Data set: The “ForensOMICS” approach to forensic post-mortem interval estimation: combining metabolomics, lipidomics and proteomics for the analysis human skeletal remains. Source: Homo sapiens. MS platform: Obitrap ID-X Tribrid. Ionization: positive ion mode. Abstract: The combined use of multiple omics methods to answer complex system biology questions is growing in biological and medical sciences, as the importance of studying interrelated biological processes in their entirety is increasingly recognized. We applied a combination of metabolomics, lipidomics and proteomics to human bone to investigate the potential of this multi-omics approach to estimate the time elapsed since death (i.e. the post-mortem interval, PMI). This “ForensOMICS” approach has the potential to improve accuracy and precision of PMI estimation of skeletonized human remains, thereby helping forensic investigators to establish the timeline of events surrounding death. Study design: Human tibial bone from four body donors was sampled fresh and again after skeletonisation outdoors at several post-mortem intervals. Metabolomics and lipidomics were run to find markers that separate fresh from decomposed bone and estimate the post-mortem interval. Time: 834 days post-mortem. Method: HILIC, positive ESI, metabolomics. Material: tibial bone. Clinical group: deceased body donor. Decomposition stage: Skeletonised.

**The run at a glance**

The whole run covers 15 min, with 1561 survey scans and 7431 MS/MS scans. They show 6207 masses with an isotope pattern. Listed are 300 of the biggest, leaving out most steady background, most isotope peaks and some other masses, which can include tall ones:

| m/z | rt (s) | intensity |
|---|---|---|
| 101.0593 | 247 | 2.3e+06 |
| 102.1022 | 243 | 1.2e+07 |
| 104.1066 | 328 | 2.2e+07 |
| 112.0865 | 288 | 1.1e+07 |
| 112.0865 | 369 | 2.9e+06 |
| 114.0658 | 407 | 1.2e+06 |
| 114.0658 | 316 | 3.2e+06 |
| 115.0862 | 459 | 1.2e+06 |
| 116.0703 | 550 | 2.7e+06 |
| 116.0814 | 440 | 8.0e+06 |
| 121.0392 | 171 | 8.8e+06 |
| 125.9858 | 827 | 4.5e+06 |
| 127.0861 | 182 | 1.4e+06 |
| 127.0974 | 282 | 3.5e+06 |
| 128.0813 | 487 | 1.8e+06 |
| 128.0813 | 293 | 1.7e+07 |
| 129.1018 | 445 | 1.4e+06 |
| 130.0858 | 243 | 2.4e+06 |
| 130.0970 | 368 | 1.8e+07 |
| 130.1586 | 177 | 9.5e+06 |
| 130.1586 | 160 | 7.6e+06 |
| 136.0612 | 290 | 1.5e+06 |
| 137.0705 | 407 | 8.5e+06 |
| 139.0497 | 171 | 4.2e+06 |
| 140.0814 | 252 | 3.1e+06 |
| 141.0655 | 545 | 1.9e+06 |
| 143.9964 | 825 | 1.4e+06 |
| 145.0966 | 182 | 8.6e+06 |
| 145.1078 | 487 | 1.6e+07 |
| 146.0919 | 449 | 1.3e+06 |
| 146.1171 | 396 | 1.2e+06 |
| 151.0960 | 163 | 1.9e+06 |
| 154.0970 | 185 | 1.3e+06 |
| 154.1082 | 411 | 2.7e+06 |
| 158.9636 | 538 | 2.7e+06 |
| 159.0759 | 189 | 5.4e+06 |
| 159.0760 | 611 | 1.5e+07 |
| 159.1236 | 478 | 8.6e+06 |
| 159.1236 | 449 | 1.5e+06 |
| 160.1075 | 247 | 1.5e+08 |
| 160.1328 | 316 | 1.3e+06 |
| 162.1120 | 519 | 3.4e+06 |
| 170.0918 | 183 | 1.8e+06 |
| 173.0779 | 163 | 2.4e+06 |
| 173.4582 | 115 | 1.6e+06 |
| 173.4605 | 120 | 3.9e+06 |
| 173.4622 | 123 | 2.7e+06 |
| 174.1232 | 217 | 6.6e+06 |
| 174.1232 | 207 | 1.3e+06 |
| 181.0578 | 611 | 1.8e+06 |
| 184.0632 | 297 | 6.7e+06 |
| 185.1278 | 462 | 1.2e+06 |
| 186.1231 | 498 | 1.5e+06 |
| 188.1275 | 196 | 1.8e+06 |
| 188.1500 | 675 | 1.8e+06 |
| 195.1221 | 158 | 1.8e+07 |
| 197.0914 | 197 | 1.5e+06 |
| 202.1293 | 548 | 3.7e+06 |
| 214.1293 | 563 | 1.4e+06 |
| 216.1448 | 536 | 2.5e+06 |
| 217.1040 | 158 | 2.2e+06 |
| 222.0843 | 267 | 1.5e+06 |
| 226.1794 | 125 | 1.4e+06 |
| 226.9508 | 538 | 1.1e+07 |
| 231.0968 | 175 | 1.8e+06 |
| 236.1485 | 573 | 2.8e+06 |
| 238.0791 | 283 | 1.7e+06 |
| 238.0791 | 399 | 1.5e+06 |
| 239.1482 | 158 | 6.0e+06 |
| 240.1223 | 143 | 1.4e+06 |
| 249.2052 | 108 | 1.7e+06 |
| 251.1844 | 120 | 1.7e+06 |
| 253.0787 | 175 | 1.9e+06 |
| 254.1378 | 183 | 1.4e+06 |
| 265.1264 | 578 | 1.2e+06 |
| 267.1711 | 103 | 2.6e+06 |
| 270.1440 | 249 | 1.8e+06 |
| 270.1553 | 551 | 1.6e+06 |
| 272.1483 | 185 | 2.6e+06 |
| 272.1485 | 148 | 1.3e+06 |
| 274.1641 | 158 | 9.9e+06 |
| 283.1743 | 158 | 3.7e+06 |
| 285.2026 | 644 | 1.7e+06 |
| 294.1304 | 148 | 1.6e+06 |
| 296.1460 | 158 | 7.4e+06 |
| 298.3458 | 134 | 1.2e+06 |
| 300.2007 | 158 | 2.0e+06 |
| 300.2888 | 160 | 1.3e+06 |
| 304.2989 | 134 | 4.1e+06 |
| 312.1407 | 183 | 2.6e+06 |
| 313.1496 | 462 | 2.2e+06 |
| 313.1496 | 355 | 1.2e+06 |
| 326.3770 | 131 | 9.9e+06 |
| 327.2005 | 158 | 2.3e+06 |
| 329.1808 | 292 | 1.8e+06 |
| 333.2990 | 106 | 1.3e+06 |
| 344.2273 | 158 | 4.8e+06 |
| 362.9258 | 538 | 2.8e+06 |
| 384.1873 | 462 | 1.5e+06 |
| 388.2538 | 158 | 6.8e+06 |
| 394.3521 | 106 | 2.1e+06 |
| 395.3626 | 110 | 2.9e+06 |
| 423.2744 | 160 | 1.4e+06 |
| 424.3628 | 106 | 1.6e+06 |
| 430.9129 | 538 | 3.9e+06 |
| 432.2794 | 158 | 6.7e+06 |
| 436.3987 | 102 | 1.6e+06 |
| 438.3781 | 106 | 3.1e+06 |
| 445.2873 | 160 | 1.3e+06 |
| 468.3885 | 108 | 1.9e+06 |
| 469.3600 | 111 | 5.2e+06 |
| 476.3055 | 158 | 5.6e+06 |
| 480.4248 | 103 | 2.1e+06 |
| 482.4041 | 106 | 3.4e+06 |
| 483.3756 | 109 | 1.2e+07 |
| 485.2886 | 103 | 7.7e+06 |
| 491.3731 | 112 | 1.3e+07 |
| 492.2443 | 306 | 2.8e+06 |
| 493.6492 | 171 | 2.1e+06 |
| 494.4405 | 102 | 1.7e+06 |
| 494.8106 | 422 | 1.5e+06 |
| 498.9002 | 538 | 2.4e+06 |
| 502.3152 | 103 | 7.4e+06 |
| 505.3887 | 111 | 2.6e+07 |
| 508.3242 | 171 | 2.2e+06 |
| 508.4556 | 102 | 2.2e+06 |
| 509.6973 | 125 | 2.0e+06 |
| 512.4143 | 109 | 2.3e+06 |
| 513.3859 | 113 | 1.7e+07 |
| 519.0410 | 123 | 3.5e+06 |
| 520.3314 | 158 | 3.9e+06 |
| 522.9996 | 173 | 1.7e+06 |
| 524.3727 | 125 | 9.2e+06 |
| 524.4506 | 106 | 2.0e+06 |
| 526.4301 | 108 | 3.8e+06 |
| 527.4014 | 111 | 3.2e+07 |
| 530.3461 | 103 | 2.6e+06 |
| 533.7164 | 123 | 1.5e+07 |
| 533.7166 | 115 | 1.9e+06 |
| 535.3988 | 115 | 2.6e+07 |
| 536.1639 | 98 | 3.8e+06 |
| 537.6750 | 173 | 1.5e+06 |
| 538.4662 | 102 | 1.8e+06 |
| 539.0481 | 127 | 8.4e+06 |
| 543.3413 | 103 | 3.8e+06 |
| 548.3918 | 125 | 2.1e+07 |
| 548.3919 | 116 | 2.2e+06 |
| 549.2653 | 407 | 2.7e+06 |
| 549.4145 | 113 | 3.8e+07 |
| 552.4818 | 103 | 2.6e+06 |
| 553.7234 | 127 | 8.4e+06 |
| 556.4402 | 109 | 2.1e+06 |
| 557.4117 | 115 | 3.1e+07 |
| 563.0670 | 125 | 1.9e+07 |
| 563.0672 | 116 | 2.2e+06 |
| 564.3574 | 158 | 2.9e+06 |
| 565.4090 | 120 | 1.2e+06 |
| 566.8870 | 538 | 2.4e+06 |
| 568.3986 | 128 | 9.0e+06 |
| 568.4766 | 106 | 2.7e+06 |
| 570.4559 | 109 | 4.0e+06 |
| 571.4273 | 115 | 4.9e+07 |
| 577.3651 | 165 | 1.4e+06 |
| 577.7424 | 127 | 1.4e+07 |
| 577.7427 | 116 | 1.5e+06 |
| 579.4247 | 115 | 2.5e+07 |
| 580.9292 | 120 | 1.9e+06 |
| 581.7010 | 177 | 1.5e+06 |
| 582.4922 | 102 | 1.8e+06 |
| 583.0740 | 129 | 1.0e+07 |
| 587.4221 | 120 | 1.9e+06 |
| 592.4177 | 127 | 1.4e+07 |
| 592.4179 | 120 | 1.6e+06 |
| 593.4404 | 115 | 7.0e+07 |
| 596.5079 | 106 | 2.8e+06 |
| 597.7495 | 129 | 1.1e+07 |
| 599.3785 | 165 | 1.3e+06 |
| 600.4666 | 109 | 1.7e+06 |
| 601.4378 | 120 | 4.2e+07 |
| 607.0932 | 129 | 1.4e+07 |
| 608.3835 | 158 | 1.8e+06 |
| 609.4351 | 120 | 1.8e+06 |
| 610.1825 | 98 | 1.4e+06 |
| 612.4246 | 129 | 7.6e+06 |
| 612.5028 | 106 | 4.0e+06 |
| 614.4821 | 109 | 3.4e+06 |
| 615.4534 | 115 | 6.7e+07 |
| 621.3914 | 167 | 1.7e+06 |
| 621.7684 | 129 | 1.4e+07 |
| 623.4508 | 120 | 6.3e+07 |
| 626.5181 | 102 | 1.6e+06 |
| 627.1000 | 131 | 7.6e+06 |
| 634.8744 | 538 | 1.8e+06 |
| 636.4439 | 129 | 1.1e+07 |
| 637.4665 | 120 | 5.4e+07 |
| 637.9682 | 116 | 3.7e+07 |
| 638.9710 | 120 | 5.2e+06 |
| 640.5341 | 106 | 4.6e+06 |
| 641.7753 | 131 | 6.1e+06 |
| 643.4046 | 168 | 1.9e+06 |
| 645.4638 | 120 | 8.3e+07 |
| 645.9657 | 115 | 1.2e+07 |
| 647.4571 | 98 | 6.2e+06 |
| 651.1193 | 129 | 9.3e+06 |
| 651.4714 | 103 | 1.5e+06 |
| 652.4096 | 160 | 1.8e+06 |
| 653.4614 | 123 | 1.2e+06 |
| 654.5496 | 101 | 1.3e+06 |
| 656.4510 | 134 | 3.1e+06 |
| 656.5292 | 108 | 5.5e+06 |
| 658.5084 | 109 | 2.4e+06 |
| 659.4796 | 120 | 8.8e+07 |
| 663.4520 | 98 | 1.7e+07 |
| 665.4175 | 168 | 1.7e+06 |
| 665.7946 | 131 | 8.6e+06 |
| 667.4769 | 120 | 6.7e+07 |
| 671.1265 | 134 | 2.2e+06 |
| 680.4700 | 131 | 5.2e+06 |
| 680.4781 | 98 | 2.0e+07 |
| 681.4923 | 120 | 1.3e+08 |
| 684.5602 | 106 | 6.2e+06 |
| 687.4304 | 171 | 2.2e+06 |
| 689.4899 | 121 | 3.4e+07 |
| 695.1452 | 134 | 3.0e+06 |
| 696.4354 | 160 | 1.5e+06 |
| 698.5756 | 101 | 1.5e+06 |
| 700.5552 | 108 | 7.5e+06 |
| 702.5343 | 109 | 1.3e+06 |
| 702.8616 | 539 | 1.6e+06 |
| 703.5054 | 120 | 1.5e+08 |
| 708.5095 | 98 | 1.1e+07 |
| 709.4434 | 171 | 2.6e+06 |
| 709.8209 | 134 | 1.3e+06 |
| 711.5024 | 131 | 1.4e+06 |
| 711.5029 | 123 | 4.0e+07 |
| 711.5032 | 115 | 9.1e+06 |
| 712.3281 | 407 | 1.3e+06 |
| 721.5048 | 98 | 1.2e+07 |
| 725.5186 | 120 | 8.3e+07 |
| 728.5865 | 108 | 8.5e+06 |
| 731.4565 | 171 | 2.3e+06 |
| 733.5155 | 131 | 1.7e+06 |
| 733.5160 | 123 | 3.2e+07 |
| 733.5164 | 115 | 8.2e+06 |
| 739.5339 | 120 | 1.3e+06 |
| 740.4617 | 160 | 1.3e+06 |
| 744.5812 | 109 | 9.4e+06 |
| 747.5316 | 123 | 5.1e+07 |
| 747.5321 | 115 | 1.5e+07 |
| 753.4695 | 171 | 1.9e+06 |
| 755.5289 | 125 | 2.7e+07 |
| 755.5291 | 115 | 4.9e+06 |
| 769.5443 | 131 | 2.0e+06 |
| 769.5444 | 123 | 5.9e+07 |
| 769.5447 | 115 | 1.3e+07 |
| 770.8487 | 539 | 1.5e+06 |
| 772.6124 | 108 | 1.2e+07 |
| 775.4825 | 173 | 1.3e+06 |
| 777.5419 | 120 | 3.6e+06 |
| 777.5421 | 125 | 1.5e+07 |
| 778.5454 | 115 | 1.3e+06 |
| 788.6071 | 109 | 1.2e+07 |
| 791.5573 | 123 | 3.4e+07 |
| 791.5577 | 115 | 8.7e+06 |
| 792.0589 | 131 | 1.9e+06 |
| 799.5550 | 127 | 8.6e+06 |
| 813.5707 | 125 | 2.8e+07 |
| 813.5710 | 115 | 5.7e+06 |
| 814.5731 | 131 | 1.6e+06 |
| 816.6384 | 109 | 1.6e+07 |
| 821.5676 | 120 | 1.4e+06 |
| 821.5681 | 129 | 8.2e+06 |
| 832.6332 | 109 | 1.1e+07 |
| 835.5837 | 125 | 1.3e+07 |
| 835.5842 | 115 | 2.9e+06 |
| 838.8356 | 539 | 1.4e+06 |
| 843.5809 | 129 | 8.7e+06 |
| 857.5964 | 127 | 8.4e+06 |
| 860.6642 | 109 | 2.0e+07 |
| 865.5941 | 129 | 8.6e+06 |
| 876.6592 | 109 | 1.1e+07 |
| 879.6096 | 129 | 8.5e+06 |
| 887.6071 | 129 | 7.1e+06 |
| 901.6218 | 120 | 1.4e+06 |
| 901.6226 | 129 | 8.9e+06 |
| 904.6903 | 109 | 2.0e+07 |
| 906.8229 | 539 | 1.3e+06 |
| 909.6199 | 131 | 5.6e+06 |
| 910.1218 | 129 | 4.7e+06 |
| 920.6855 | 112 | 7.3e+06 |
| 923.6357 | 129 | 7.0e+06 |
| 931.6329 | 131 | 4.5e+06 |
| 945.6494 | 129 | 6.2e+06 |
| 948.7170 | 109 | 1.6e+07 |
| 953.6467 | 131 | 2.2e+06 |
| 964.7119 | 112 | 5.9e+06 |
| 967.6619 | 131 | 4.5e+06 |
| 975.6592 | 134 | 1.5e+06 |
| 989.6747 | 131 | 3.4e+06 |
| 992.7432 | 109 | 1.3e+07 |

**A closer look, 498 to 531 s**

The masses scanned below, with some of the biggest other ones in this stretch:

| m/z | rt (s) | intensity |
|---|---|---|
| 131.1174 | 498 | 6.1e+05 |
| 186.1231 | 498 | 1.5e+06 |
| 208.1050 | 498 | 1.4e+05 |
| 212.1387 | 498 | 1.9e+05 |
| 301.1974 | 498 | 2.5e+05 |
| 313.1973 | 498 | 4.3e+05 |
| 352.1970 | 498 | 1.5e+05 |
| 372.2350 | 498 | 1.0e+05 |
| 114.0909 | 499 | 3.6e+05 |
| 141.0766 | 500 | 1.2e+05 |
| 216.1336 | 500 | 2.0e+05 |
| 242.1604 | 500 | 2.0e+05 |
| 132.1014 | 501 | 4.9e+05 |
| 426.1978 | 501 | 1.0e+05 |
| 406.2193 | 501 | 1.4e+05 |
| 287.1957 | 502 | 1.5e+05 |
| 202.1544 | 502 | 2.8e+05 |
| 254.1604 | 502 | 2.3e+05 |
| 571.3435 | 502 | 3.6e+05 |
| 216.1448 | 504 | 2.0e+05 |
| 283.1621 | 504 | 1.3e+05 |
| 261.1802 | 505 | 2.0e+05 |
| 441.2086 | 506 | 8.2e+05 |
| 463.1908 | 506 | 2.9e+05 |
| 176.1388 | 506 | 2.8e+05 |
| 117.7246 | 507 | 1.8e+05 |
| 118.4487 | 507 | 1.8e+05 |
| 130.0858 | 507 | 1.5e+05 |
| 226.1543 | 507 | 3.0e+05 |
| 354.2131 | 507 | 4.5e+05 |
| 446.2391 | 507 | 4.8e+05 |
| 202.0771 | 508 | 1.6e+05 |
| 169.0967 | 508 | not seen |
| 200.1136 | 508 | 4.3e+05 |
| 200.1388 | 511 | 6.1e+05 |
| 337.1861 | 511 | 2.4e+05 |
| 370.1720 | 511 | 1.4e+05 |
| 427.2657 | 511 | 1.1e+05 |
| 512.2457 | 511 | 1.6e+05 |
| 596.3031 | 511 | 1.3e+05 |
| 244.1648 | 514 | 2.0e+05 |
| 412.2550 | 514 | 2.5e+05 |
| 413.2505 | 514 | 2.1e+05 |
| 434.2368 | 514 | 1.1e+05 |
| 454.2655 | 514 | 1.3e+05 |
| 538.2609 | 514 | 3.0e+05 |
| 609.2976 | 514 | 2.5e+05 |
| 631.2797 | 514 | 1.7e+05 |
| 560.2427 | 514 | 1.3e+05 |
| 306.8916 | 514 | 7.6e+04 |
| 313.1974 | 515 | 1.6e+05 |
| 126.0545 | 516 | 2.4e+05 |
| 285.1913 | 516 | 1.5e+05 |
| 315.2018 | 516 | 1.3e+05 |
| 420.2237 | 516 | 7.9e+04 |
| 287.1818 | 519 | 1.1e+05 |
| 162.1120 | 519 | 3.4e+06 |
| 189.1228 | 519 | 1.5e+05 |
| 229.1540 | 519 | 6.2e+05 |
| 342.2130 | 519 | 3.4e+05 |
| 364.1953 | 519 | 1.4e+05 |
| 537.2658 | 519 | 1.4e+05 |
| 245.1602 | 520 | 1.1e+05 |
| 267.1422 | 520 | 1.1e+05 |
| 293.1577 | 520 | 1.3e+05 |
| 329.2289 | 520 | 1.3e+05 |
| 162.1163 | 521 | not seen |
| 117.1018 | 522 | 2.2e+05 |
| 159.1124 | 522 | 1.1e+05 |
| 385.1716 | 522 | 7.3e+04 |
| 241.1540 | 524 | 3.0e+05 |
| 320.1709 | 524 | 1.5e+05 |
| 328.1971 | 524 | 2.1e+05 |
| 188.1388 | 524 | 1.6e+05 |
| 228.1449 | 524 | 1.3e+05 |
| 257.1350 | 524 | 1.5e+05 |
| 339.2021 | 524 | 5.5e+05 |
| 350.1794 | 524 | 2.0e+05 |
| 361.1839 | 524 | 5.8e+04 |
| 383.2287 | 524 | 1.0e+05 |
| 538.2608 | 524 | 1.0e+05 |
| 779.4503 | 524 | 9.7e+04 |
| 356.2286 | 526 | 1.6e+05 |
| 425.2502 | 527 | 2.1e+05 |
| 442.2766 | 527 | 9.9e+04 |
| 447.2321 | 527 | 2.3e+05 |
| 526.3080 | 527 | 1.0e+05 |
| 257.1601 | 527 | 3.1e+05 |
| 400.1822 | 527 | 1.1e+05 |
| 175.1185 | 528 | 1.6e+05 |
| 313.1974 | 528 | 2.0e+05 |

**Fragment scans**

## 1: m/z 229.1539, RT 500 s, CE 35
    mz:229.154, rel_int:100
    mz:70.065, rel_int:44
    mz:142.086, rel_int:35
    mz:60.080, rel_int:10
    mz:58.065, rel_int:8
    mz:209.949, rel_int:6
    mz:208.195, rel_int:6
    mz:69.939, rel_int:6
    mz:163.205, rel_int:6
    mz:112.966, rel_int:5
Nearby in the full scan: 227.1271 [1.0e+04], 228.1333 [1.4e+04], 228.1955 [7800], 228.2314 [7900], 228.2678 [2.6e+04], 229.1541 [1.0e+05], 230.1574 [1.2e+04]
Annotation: The ion is C11H21N2O3+. Confidence 0.99.
Peaks:
  58.065 = C3H8N+
  60.080 = C3H10N+
  70.065 = C4H8N+
  142.086 = C7H12NO2+ loss of C4H9NO
  229.154 = C11H21N2O3+ (precursor)

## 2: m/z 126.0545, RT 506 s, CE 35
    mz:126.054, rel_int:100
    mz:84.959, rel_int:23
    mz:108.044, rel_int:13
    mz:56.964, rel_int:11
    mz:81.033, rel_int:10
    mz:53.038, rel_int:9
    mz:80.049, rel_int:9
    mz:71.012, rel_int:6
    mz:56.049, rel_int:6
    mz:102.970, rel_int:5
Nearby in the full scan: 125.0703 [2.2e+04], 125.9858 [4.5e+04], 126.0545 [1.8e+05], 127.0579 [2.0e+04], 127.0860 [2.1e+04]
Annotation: Likely formula C6H7NO2 ([M+H]+, ion C6H8NO2+). Confidence 0.79.
Peaks:
  53.038 = C4H5+ loss of C2H3NO2
  56.049 = C3H6N+ loss of C3H2O2
  71.012 = C3H3O2+ loss of C3H5N
  80.049 = C5H6N+ loss of CH2O2
  81.033 = C5H5O+ loss of CH3NO
  108.044 = C6H6NO+ loss of H2O
  126.054 = C6H8NO2+ (precursor)
Structure candidates for C6H7NO2 [M+H]+, most likely first:
  7-methyl-4H-1,4-oxazepin-5-one, CC1=CC(=O)NC=CO1 0.09
  2-methyl-4H-1,4-oxazepin-5-one, CC1=CNC(=O)C=CO1 0.06
  Cc1occc(=O)c1N (in silico) 0.04
  2-methyl-1,4-oxazepin-6-ol, CC1=CN=CC(O)=CO1 0.03
  Cc1c(N)occc1=O (in silico) 0.03
  other 0.75

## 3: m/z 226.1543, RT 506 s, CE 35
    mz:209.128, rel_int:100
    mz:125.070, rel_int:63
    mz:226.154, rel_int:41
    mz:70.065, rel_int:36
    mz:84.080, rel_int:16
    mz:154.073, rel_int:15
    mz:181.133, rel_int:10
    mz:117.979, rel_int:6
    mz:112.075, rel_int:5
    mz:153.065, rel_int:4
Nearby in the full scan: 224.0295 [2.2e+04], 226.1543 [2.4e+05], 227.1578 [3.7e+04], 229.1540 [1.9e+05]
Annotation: Likely formula C11H19N3O2 ([M+H]+, ion C11H20N3O2+). Confidence 0.83. Class: Carboxylic acids and derivatives.
Peaks:
  70.065 = C4H8N+
  84.080 = C5H10N+
  112.075 = C6H10NO+
  125.070 = C6H9N2O+
  153.065 = C7H9N2O2+ loss of C4H11N
  154.073 = C7H10N2O2+•
  181.133 = C10H17N2O+ loss of CH3NO
  209.128 = C11H17N2O2+ loss of NH3
  226.154 = C11H20N3O2+ (precursor)

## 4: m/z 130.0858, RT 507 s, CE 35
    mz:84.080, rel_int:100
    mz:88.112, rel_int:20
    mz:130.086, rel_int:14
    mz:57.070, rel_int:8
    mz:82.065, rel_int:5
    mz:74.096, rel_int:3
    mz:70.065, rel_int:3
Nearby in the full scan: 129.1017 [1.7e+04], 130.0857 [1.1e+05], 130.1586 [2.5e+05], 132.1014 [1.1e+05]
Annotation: Likely formula C6H11NO2 ([M+H]+, ion C6H12NO2+). Confidence 0.97. Class: Carboxylic acids and derivatives.
Peaks:
  57.070 = C4H9+ loss of C2H3NO2
  82.065 = C5H8N+ loss of CH4O2
  84.080 = C5H10N+ loss of CH2O2
  130.086 = C6H12NO2+ (precursor)
Structure candidates for C6H11NO2 [M+H]+, most likely first:
  N-Methyl-L-proline, CN1CCCC1C(=O)O 0.31
  Pipecolic acid, O=C(O)C1CCCCN1 0.03
  other 0.66

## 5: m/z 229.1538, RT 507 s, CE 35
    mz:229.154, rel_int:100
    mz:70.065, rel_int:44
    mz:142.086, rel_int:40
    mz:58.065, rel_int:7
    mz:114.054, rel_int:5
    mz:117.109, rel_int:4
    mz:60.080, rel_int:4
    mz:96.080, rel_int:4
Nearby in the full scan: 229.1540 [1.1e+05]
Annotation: Tentatively Tmap, CC(C(=O)N1CCCC1C(=O)[O-])[N+](C)(C)C (C11H21N2O3, [M]+). Confidence 0.69.
Peaks:
  58.065 = C3H8N+
  60.080 = C3H10N+
  70.065 = C4H8N+
  96.080 = C6H10N+
  114.054 = C5H8NO2+
  142.086 = C7H12NO2+ loss of C4H9NO
  229.154 = C11H21N2O3+ (precursor)
Structure candidates for C11H20N2O3 [M]+, most likely first:
  Tmap, CC(C(=O)N1CCCC1C(=O)[O-])[N+](C)(C)C 0.69
  other 0.31

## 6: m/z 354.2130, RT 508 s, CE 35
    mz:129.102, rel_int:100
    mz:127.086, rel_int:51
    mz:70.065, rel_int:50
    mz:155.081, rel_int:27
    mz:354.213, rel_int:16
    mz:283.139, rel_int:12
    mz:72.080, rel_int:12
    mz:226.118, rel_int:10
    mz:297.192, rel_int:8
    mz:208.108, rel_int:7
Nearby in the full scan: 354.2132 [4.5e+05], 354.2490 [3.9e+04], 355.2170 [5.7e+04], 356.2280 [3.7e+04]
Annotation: Likely formula C16H27N5O4 ([M+H]+, ion C16H28N5O4+). Confidence 0.94.
Peaks:
  70.065 = C4H8N+
  72.080 = C4H10N+
  127.086 = C6H11N2O+
  129.102 = C6H13N2O+
  155.081 = C7H11N2O2+
  208.108 = C10H14N3O2+
  226.118 = C10H16N3O3+
  283.139 = C12H19N4O4+ loss of C4H9N
  354.213 = C16H28N5O4+ (precursor)
Structure candidates for C16H27N5O4 [M+H]+, most likely first:
  CC(NC(=O)C1CCCN1C(=O)CN)C(=O)NCC(=O)N1CCCC1 (in silico) 0.09
  CNC(=O)C1CCCN1C(=O)C(C)NC(=O)C1CCCN1C(=O)CN (in silico) 0.03
  other 0.88

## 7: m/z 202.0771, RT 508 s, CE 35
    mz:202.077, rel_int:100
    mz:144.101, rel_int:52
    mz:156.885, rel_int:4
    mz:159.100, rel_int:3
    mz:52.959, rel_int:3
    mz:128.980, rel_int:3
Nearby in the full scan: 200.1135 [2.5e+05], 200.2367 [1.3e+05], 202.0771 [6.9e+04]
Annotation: Tentative composition C2H12N5O6+. Possibly formed in the source.

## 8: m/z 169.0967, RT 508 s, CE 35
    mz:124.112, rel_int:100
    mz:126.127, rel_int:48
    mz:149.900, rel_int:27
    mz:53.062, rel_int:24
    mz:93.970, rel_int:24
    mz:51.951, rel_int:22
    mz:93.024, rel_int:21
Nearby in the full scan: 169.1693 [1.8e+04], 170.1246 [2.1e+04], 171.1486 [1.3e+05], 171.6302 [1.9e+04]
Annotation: Tentative composition C8H13N2O2+. Much of the strong signal is not assigned to this ion.

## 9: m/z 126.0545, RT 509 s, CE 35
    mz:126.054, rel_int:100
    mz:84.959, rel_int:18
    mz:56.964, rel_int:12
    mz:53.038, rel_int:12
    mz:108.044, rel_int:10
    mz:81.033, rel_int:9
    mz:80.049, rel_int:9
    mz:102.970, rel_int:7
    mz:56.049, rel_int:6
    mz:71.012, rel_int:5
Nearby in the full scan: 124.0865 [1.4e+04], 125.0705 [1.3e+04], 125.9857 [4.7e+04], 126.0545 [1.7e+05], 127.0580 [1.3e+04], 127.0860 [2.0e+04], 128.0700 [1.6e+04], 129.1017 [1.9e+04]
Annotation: Likely formula C6H7NO2 ([M+H]+, ion C6H8NO2+). Confidence 0.79.
Peaks:
  53.038 = C4H5+ loss of C2H3NO2
  56.049 = C3H6N+ loss of C3H2O2
  71.012 = C3H3O2+ loss of C3H5N
  80.049 = C5H6N+ loss of CH2O2
  81.033 = C5H5O+ loss of CH3NO
  108.044 = C6H6NO+ loss of H2O
  126.054 = C6H8NO2+ (precursor)
Structure candidates for C6H7NO2 [M+H]+, most likely first:
  7-methyl-4H-1,4-oxazepin-5-one, CC1=CC(=O)NC=CO1 0.09
  2-methyl-4H-1,4-oxazepin-5-one, CC1=CNC(=O)C=CO1 0.06
  Cc1occc(=O)c1N (in silico) 0.04
  2-methyl-1,4-oxazepin-6-ol, CC1=CN=CC(O)=CO1 0.03
  Cc1c(N)occc1=O (in silico) 0.03
  other 0.75

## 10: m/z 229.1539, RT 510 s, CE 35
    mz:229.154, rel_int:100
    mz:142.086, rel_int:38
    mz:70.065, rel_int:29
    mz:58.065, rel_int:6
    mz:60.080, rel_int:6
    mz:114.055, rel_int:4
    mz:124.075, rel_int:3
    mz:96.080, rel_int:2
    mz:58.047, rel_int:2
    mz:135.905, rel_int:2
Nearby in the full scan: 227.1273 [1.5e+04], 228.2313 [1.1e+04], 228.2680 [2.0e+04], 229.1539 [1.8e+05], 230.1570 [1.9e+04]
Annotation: Tentatively Tmap, CC(C(=O)N1CCCC1C(=O)[O-])[N+](C)(C)C (C11H21N2O3, [M]+). Confidence 0.69.
Peaks:
  58.065 = C3H8N+
  60.080 = C3H10N+
  70.065 = C4H8N+
  96.080 = C6H10N+
  114.055 = C5H8NO2+
  124.075 = C7H10NO+
  142.086 = C7H12NO2+ loss of C4H9NO
  229.154 = C11H21N2O3+ (precursor)
Structure candidates for C11H20N2O3 [M]+, most likely first:
  Tmap, CC(C(=O)N1CCCC1C(=O)[O-])[N+](C)(C)C 0.69
  other 0.31

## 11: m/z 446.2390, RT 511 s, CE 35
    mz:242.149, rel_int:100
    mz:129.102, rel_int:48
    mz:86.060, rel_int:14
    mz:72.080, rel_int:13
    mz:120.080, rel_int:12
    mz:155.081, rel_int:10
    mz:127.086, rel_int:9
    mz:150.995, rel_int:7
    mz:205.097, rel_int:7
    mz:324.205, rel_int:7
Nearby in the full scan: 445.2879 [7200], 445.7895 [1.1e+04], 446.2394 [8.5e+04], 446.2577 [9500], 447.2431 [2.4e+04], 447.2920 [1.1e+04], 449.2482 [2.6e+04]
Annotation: Not annotated.

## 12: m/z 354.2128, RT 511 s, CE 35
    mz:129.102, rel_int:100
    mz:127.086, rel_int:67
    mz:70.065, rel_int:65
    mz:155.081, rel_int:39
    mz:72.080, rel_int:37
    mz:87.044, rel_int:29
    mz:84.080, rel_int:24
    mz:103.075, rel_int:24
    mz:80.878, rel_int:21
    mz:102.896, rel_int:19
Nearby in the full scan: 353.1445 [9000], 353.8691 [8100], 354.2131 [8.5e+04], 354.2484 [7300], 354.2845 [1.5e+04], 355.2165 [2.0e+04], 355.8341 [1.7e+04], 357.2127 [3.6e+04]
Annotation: Likely formula C16H27N5O4 ([M+H]+, ion C16H28N5O4+). This scan alone may not settle the call. Confidence 0.89.
Peaks:
  70.065 = C4H8N+
  72.080 = C4H10N+
  84.080 = C5H10N+
  87.044 = C4H7O2+
  103.075 = C5H11O2+
  127.086 = C6H11N2O+
  129.102 = C6H13N2O+
  155.081 = C7H11N2O2+
Structure candidates for C16H27N5O4 [M+H]+, most likely first:
  CC(NC(=O)C1CCCN1C(=O)CN)C(=O)NCC(=O)N1CCCC1 (in silico) 0.08
  CNC(=O)C1CCCN1C(=O)C(C)NC(=O)C1CCCN1C(=O)CN (in silico) 0.03
  other 0.89

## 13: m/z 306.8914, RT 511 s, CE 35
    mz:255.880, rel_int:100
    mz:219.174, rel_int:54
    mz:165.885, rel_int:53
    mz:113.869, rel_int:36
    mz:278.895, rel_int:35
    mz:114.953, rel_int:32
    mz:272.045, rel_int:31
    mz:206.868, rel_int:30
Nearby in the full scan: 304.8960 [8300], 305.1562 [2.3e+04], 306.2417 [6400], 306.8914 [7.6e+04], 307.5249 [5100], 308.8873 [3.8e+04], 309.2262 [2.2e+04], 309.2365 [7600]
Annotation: Reads as inorganic or metal-containing ion. Confidence 0.80.

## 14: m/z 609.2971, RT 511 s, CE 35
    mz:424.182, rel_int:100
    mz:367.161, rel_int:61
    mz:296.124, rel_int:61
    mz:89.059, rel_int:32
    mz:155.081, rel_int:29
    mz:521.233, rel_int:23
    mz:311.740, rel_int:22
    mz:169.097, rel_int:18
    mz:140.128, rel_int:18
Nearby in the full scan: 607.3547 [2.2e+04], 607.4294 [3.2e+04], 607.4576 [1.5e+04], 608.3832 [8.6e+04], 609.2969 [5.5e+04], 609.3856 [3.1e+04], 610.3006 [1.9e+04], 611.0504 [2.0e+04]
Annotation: Tentative composition C26H41N8O9+. Confidence 0.72.
Peaks:
  89.059 = C4H9O2+
  155.081 = C7H11N2O2+
  424.182 = C20H28N2O8+•
  521.233 = C23H33N6O8+ loss of C3H8N2O

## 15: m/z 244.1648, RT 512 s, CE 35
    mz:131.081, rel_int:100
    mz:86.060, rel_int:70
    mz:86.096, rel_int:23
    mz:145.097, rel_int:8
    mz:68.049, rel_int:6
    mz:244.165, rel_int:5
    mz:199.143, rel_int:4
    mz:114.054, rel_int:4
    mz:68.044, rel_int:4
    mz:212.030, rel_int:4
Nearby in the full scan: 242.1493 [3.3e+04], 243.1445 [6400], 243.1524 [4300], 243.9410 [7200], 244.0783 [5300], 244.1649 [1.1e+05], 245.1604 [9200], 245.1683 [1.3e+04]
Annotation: Likely formula C11H21N3O3 ([M+H]+, ion C11H22N3O3+). Confidence 0.97.
Peaks:
  68.049 = C4H6N+
  86.060 = C4H8NO+
  86.096 = C5H12N+
  114.054 = C5H8NO2+
  131.081 = C5H11N2O2+
  145.097 = C6H13N2O2+ loss of C5H9NO
  199.143 = C10H19N2O2+ loss of CH3NO
  244.165 = C11H22N3O3+ (precursor)
Structure candidates for C11H21N3O3 [M+H]+, most likely first:
  CCC(C)C(N)C(=O)N1CC(O)CC1C(N)=O 0.07
  CC(C)CC(N)C(=O)N1CC(O)CC1C(N)=O (in silico) 0.03
  other 0.90

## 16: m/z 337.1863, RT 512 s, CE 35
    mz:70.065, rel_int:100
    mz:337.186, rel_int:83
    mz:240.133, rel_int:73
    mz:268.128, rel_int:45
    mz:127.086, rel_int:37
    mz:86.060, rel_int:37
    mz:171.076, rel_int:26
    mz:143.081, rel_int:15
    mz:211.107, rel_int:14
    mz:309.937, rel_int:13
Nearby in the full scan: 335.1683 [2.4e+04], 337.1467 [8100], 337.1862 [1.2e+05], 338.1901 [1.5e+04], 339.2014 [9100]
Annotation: Likely formula C16H24N4O4 ([M+H]+, ion C16H25N4O4+). Confidence 0.96.
Peaks:
  70.065 = C4H8N+
  86.060 = C4H8NO+
  127.086 = C6H11N2O+
  143.081 = C6H11N2O2+
  171.076 = C7H11N2O3+
  211.107 = C10H15N2O3+
  240.133 = C11H18N3O3+ loss of C5H7NO
  268.128 = C12H18N3O4+ loss of C4H7N
  337.186 = C16H25N4O4+ (precursor)

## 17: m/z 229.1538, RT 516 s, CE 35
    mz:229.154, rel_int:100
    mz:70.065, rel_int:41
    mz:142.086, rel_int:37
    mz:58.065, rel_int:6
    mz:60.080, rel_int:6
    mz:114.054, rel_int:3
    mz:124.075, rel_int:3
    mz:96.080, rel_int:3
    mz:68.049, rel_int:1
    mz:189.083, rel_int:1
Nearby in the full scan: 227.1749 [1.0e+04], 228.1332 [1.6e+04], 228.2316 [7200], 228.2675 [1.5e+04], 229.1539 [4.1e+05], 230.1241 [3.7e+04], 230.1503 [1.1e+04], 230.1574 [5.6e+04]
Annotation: The ion is C11H21N2O3+. Confidence 0.99.
Peaks:
  58.065 = C3H8N+
  60.080 = C3H10N+
  70.065 = C4H8N+
  96.080 = C6H10N+
  114.054 = C5H8NO2+
  124.075 = C7H10NO+
  142.086 = C7H12NO2+ loss of C4H9NO
  229.154 = C11H21N2O3+ (precursor)

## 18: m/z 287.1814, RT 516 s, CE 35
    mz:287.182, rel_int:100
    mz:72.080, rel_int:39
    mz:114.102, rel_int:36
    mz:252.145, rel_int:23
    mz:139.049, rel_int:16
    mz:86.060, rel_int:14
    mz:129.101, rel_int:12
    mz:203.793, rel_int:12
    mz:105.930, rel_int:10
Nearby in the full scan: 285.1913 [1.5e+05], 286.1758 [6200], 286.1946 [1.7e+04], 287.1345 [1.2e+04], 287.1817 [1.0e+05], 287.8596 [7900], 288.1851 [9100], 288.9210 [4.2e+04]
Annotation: The ion is C11H23N6O3+. This ion alone may not settle the call. Confidence 0.92.
Peaks:
  72.080 = C4H10N+
  86.060 = C4H8NO+
  114.102 = C5H12N3+
  129.101 = C6H13N2O+
  139.049 = C6H7N2O2+
  252.145 = C11H18N5O2+ loss of H2O + NH3
  287.182 = C11H23N6O3+ (precursor)

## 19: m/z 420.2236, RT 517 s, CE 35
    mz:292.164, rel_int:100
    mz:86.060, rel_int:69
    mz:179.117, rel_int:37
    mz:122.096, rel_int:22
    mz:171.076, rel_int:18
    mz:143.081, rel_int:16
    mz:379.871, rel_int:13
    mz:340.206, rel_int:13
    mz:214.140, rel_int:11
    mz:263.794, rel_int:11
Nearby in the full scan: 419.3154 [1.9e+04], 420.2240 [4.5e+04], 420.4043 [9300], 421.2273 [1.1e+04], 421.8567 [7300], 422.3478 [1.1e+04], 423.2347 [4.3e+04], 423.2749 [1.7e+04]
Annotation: Unassigned.

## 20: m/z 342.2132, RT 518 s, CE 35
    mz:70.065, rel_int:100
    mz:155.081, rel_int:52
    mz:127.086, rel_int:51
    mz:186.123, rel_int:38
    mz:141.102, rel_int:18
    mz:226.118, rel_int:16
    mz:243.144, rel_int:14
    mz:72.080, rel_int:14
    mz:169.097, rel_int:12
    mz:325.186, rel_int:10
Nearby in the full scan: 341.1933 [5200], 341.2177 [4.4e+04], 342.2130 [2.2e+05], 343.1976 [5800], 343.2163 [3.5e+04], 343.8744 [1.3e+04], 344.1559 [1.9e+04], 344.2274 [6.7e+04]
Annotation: Likely formula C15H27N5O4 ([M+H]+, ion C15H28N5O4+). Confidence 0.99.
Peaks:
  70.065 = C4H8N+
  72.080 = C4H10N+
  127.086 = C6H11N2O+
  141.102 = C7H13N2O+
  155.081 = C7H11N2O2+
  169.097 = C8H13N2O2+
  186.123 = C8H16N3O2+
  226.118 = C10H16N3O3+
  243.144 = C10H19N4O3+ loss of C5H9NO
  325.186 = C15H25N4O4+ loss of NH3

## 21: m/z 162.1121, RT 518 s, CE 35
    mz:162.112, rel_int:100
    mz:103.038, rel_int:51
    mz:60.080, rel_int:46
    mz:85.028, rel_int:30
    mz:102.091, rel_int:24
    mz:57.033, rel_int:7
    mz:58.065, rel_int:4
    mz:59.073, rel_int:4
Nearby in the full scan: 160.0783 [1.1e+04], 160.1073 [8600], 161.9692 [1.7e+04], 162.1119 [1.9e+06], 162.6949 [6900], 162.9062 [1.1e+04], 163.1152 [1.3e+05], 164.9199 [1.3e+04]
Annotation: The ion is C7H16NO3+. Confidence 1.00.
Peaks:
  57.033 = C3H5O+
  58.065 = C3H8N+
  60.080 = C3H10N+
  85.028 = C4H5O2+
  102.091 = C5H12NO+ loss of C2H4O2
  103.038 = C4H7O3+ loss of C3H9N
  162.112 = C7H16NO3+ (precursor)

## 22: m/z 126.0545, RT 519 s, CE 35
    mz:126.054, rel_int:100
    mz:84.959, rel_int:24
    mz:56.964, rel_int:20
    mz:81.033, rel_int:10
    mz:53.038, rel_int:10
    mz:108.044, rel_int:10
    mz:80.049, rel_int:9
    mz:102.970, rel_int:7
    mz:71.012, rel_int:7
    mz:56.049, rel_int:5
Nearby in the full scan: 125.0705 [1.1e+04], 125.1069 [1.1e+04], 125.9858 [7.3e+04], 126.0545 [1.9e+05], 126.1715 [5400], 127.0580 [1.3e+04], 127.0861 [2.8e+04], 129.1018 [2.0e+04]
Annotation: Likely formula C6H7NO2 ([M+H]+, ion C6H8NO2+).

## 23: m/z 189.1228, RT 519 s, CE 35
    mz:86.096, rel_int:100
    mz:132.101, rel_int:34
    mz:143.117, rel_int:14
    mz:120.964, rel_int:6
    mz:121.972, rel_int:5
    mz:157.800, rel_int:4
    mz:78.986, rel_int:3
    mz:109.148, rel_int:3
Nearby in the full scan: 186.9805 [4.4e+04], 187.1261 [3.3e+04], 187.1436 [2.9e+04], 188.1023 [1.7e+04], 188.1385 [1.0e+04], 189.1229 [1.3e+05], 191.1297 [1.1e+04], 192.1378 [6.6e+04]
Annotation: Likely formula C8H16N2O3 ([M+H]+, ion C8H17N2O3+). Confidence 0.96. Class: Carboxylic acids and derivatives.
Peaks:
  86.096 = C5H12N+
  132.101 = C6H14NO2+ loss of C2H3NO
  143.117 = C7H15N2O+ loss of CH2O2
Structure candidates for C8H16N2O3 [M+H]+, most likely first:
  Gly-Ile, CCC(C)C(NC(=O)CN)C(=O)O 0.15
  Gly-Leu, CC(C)CC(NC(=O)CN)C(=O)O 0.12
  other 0.73

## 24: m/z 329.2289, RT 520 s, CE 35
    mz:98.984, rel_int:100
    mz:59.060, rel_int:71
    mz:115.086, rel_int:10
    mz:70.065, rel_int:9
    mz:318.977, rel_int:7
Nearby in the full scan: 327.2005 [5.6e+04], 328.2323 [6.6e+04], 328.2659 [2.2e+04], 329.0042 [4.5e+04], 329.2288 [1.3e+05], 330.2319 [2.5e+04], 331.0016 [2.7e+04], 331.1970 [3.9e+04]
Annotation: No annotation.

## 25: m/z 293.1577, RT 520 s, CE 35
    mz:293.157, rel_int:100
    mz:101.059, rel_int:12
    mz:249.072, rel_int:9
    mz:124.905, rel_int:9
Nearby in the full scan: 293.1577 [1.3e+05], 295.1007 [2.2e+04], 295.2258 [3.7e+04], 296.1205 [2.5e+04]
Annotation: The ion is C12H22N4NaO3+. This ion alone may not settle the call.

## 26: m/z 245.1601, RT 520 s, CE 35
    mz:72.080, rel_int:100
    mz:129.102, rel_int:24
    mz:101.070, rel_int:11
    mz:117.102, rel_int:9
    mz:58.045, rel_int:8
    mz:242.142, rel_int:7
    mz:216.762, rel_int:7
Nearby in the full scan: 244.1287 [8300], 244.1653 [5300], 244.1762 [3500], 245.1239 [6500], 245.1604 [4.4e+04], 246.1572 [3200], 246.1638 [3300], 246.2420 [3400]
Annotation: Likely formula C10H20N4O3 ([M+H]+, ion C10H21N4O3+). Confidence 0.82.
Peaks:
  72.080 = C4H10N+
  101.070 = C4H9N2O+
  117.102 = C5H13N2O+
  129.102 = C6H13N2O+

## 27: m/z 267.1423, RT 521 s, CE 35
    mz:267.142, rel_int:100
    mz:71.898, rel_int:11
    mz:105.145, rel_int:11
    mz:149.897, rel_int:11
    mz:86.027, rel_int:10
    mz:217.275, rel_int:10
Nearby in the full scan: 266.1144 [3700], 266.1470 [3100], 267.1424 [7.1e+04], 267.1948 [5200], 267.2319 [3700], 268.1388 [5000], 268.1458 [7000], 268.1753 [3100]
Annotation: The ion is C10H20N4NaO3+. This ion alone may not settle the call.

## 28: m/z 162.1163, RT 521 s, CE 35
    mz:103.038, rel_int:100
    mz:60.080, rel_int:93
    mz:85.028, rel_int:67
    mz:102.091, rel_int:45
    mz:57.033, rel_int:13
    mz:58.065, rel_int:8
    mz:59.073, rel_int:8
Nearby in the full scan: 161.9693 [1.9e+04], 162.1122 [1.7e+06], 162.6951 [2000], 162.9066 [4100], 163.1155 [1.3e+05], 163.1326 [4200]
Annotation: No confident match or formula.

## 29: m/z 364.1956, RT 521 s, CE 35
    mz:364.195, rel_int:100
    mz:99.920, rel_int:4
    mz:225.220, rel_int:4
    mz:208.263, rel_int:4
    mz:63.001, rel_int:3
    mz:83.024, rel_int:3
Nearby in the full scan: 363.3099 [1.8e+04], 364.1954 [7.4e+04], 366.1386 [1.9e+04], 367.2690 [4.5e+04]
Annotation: Appears at about the same time as scan 20, and together they fit one molecule, C15H27N5O4, as [M+H]+ there and [M+Na]+ here. The ion is then C15H27N5NaO4+.

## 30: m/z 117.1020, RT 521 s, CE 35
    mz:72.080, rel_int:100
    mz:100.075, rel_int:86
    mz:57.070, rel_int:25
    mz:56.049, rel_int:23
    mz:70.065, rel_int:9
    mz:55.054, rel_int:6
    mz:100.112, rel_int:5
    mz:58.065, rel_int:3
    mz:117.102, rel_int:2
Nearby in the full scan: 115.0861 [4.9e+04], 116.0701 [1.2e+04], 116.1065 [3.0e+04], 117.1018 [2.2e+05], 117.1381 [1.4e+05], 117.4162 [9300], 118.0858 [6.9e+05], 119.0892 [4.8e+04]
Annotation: The ion is C5H13N2O+. This scan alone may not settle the call. Confidence 0.98.
Peaks:
  55.054 = C4H7+ loss of CH6N2O
  56.049 = C3H6N+ loss of C2H7NO
  57.070 = C4H9+ loss of CH4N2O
  70.065 = C4H8N+ loss of CH5NO
  72.080 = C4H10N+ loss of CH3NO
  100.075 = C5H10NO+ loss of NH3
  117.102 = C5H13N2O+ (precursor)
Structure candidates for C5H12N2O [M+H]+, most likely first:
  N-(4-aminobutyl)formamide, NCCCCNC=O (in silico) 0.11
  other 0.89

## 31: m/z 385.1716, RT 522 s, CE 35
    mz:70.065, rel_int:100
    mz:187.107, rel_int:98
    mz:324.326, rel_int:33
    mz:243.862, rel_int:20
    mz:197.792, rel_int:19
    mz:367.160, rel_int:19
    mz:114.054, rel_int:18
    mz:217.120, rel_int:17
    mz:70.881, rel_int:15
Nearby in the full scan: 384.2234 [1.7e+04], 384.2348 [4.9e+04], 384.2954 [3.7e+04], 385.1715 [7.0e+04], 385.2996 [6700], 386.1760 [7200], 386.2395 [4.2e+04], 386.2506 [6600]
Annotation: Mass differences fit H2O to 367.160.

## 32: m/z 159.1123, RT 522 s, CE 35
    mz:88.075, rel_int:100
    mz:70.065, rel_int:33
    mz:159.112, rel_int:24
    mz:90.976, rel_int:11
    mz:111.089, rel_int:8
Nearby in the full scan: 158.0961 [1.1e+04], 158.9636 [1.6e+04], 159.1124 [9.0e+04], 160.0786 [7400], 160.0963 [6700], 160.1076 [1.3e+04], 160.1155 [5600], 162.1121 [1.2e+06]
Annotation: Likely formula C7H14N2O2 ([M+H]+, ion C7H15N2O2+). Confidence 0.92.
Peaks:
  70.065 = C4H8N+ loss of C3H7NO2
  88.075 = C4H10NO+ loss of C3H5NO
  159.112 = C7H15N2O2+ (precursor)

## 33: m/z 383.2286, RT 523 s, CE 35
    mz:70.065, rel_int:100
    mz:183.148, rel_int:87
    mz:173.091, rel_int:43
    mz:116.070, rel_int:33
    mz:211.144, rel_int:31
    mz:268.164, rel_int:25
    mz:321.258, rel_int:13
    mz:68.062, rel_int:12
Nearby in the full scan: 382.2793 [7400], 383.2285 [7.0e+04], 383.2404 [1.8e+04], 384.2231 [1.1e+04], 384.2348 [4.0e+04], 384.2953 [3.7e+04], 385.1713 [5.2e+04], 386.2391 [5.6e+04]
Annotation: No confident match or formula.

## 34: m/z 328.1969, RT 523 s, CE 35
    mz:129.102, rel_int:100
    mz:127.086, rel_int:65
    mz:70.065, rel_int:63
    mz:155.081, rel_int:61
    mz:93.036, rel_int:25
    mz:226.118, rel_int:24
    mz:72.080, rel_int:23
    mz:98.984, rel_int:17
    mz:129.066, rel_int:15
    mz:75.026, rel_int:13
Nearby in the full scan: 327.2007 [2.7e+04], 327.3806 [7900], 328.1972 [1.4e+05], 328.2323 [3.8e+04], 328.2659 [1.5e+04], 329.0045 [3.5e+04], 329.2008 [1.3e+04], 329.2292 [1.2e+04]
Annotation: Tentative composition C14H26N5O4+. Confidence 0.53.
Peaks:
  70.065 = C4H8N+
  72.080 = C4H10N+
  127.086 = C6H11N2O+
  129.066 = C5H9N2O2+
  129.102 = C6H13N2O+
  155.081 = C7H11N2O2+
  226.118 = C10H16N3O3+

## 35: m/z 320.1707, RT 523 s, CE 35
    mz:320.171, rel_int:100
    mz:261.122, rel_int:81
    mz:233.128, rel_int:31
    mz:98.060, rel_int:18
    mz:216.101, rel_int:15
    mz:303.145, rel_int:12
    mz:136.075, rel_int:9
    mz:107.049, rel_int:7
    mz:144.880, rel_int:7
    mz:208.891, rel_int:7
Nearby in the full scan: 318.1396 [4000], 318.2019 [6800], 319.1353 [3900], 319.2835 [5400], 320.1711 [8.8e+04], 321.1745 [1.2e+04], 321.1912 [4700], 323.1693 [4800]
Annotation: Likely formula C15H21N5O3 ([M+H]+, ion C15H22N5O3+). Confidence 0.98.
Peaks:
  98.060 = C5H8NO+
  107.049 = C7H7O+
  136.075 = C8H10NO+
  216.101 = C13H14NO2+
  233.128 = C13H17N2O2+ loss of C2H5N3O
  261.122 = C14H17N2O3+ loss of CH5N3
  320.171 = C15H22N5O3+ (precursor)
Structure candidates for C15H21N5O3 [M+H]+, most likely first:
  N=C(N)NCCCC1NC(=O)C(Cc2ccc(O)cc2)NC1=O 0.45
  other 0.55

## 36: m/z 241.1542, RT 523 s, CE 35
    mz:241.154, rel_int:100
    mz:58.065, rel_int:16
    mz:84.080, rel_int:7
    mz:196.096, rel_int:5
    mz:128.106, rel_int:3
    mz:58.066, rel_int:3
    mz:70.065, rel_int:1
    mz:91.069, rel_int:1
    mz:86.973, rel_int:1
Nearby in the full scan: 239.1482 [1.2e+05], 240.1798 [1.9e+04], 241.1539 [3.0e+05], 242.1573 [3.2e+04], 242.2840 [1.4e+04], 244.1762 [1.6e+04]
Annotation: The ion is C12H21N2O3+. Confidence 1.00. Class: Carboxylic acids and derivatives.
Peaks:
  58.065 = C3H8N+
  70.065 = C4H8N+
  84.080 = C5H10N+
  128.106 = C7H14NO+
  196.096 = C10H14NO3+ loss of C2H7N
  241.154 = C12H21N2O3+ (precursor)

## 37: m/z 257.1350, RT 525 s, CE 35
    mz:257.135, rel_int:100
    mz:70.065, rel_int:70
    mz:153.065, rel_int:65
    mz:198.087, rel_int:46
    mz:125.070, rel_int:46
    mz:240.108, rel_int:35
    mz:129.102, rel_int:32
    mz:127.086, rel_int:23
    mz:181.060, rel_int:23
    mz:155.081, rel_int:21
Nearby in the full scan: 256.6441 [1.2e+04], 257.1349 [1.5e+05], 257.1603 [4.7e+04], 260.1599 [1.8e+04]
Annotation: Tentative composition C9H17N6O3+. Confidence 0.80.
Peaks:
  70.065 = C4H8N+
  125.070 = C6H9N2O+
  127.086 = C6H11N2O+
  129.102 = C6H13N2O+
  153.065 = C7H9N2O2+
  155.081 = C7H11N2O2+
  198.087 = C8H12N3O3+ loss of CH5N3
  240.108 = C9H14N5O3+ loss of NH3
  257.135 = C9H17N6O3+ (precursor)

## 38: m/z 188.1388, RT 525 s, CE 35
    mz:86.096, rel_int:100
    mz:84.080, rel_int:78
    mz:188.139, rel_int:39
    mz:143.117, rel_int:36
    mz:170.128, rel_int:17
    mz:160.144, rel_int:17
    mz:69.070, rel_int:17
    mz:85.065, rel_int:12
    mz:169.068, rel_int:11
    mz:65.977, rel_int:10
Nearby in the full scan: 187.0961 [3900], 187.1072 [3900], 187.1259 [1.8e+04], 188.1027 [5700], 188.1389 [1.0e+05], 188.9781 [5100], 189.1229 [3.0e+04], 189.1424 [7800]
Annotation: Likely formula C8H17N3O2 ([M+H]+, ion C8H18N3O2+). Confidence 0.88.
Peaks:
  69.070 = C5H9+
  84.080 = C5H10N+
  85.065 = C5H9O+
  86.096 = C5H12N+
  143.117 = C7H15N2O+ loss of CH3NO
  160.144 = C7H18N3O+ loss of CO
  170.128 = C8H16N3O+ loss of H2O
  188.139 = C8H18N3O2+ (precursor)
Structure candidates for C8H17N3O2 [M+H]+, most likely first:
  NCCCCCNC(=O)CNC=O (in silico) 0.08
  2-amino-N-(5-formamidopentyl)acetamide, NCC(=O)NCCCCCNC=O 0.07
  other 0.85

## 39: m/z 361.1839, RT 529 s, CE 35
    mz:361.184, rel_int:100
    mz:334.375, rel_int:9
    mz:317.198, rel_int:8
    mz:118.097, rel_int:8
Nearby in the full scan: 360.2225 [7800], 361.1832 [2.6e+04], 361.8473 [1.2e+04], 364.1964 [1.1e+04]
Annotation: The ion is C16H26N4NaO4+. This ion alone may not settle the call.

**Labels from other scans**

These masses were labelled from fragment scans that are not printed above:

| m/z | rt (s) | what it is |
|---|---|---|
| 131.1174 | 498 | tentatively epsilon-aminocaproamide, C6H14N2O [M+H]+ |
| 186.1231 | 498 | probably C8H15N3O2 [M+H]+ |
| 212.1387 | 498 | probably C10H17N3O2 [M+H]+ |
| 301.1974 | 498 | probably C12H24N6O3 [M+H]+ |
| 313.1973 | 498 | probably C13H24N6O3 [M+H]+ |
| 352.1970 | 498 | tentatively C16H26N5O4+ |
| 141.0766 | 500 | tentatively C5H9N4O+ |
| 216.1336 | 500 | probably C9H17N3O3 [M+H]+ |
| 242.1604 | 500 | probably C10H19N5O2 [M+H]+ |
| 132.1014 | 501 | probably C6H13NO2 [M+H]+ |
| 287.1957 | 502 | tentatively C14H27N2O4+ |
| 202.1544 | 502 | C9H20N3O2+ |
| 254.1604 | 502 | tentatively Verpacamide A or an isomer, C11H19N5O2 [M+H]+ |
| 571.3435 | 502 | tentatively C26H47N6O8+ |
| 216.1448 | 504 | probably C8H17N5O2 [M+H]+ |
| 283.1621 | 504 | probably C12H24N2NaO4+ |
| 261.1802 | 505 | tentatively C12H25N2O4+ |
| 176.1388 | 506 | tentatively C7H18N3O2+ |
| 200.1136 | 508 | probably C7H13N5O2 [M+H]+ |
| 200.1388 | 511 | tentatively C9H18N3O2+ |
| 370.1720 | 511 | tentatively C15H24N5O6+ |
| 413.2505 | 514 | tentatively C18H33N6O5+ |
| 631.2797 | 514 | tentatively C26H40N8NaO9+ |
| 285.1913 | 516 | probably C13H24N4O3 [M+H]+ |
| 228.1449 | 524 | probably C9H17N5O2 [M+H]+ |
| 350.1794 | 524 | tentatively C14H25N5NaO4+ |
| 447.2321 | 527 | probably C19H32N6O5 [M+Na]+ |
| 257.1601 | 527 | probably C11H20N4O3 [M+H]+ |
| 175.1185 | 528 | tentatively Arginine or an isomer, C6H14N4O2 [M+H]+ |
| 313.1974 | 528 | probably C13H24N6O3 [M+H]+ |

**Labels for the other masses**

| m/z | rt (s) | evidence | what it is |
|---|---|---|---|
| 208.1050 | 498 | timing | probably [M+Na]+ of the molecule that gives 186.1231 (C8H15N3O2) |
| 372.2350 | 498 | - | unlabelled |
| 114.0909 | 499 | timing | probably [M+H-NH3]+ of the molecule that gives 131.1174 (tentatively epsilon-aminocaproamide) |
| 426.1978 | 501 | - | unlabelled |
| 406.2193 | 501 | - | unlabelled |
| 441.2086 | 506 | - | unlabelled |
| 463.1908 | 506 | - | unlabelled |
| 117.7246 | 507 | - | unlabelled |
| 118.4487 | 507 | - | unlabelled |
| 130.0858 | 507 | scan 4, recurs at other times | probably C6H11NO2 [M+H]+ (perhaps background, or a peak's tail) |
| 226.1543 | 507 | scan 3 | probably C11H19N3O2 [M+H]+ |
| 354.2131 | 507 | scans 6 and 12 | probably C16H27N5O4 [M+H]+ |
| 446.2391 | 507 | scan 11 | unlabelled |
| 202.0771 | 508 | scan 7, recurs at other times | tentatively C2H12N5O6+ (perhaps background, or a peak's tail) |
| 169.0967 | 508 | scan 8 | tentatively C8H13N2O2+ (the spectrum may be mixed) (not in the survey scan, so doubtful) |
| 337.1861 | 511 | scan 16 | probably C16H24N4O4 [M+H]+ |
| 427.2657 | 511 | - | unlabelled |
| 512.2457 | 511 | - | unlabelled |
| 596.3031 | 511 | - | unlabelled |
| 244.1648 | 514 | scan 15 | probably C11H21N3O3 [M+H]+ |
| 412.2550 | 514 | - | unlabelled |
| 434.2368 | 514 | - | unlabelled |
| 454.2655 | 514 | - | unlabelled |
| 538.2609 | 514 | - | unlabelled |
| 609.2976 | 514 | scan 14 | tentatively C26H41N8O9+ |
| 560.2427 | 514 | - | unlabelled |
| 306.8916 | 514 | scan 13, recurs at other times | probably an inorganic or metal-containing ion (perhaps background, or a peak's tail) |
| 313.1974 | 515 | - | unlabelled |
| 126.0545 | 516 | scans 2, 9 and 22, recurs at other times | probably C6H7NO2 [M+H]+ (perhaps background, or a peak's tail) |
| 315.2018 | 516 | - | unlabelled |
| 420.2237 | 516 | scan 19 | unlabelled |
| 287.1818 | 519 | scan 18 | probably C11H23N6O3+ |
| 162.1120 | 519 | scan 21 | C7H16NO3+ |
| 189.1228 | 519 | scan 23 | probably C8H16N2O3 [M+H]+ |
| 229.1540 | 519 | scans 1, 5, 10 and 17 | tentatively Tmap, C11H21N2O3 [M]+ |
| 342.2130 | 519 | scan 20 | probably C15H27N5O4 [M+H]+ |
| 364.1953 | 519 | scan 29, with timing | probably [M+Na]+ of the molecule that gives 342.2130 (C15H27N5O4) |
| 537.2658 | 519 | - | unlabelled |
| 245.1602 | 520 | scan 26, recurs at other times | probably C10H20N4O3 [M+H]+ (perhaps background, or a peak's tail) |
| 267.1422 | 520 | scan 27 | probably C10H20N4NaO3+ |
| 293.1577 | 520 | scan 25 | probably C12H22N4NaO3+ |
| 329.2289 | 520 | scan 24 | unlabelled |
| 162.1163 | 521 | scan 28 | unlabelled |
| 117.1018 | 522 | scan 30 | probably C5H13N2O+ |
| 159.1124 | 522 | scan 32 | probably C7H14N2O2 [M+H]+ |
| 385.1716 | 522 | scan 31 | unlabelled |
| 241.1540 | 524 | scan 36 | C12H21N2O3+ |
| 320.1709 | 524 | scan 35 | probably C15H21N5O3 [M+H]+ |
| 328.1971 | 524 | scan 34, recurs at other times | tentatively C14H26N5O4+ (perhaps background, or a peak's tail) |
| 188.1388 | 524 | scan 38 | probably C8H17N3O2 [M+H]+ |
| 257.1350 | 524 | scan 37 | tentatively C9H17N6O3+ |
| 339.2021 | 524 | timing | probably [M+H]+ of the molecule that gives 361.1839 (C16H26N4O4) |
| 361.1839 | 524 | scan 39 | probably C16H26N4NaO4+, which with 339.2021 and 356.2286 fits [M+Na]+ of C16H26N4O4 |
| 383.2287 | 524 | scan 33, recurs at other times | unlabelled (perhaps background, or a peak's tail) |
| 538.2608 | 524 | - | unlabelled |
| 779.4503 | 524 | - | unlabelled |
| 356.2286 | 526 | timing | probably [M+NH4]+ of the molecule that gives 361.1839 (C16H26N4O4) |
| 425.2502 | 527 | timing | probably [M+H]+ of the molecule that gives 447.2321 (C19H32N6O5) |
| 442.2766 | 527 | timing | probably [M+NH4]+ of the molecule that gives 447.2321 (C19H32N6O5) |
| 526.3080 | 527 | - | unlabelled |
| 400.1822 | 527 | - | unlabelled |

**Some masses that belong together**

- At 498 s, 2 masses probably come from one molecule, tentatively epsilon-aminocaproamide (C6H14N2O): 131.1174 [M+H]+ and 114.0909 [M+H-NH3]+.
- At 498 s, 2 masses probably come from one molecule, C8H15N3O2: 186.1231 [M+H]+ and 208.1050 [M+Na]+.
- At 519 s, 2 masses probably come from one molecule, C15H27N5O4: 342.2130 [M+H]+ and 364.1953 [M+Na]+.
- At 524 s, 3 masses probably come from one molecule, C16H26N4O4: 361.1839 [M+Na]+, 339.2021 [M+H]+ and 356.2286 [M+NH4]+.
- At 527 s, 3 masses probably come from one molecule, C19H32N6O5: 447.2321 [M+Na]+, 425.2502 [M+H]+ and 442.2766 [M+NH4]+.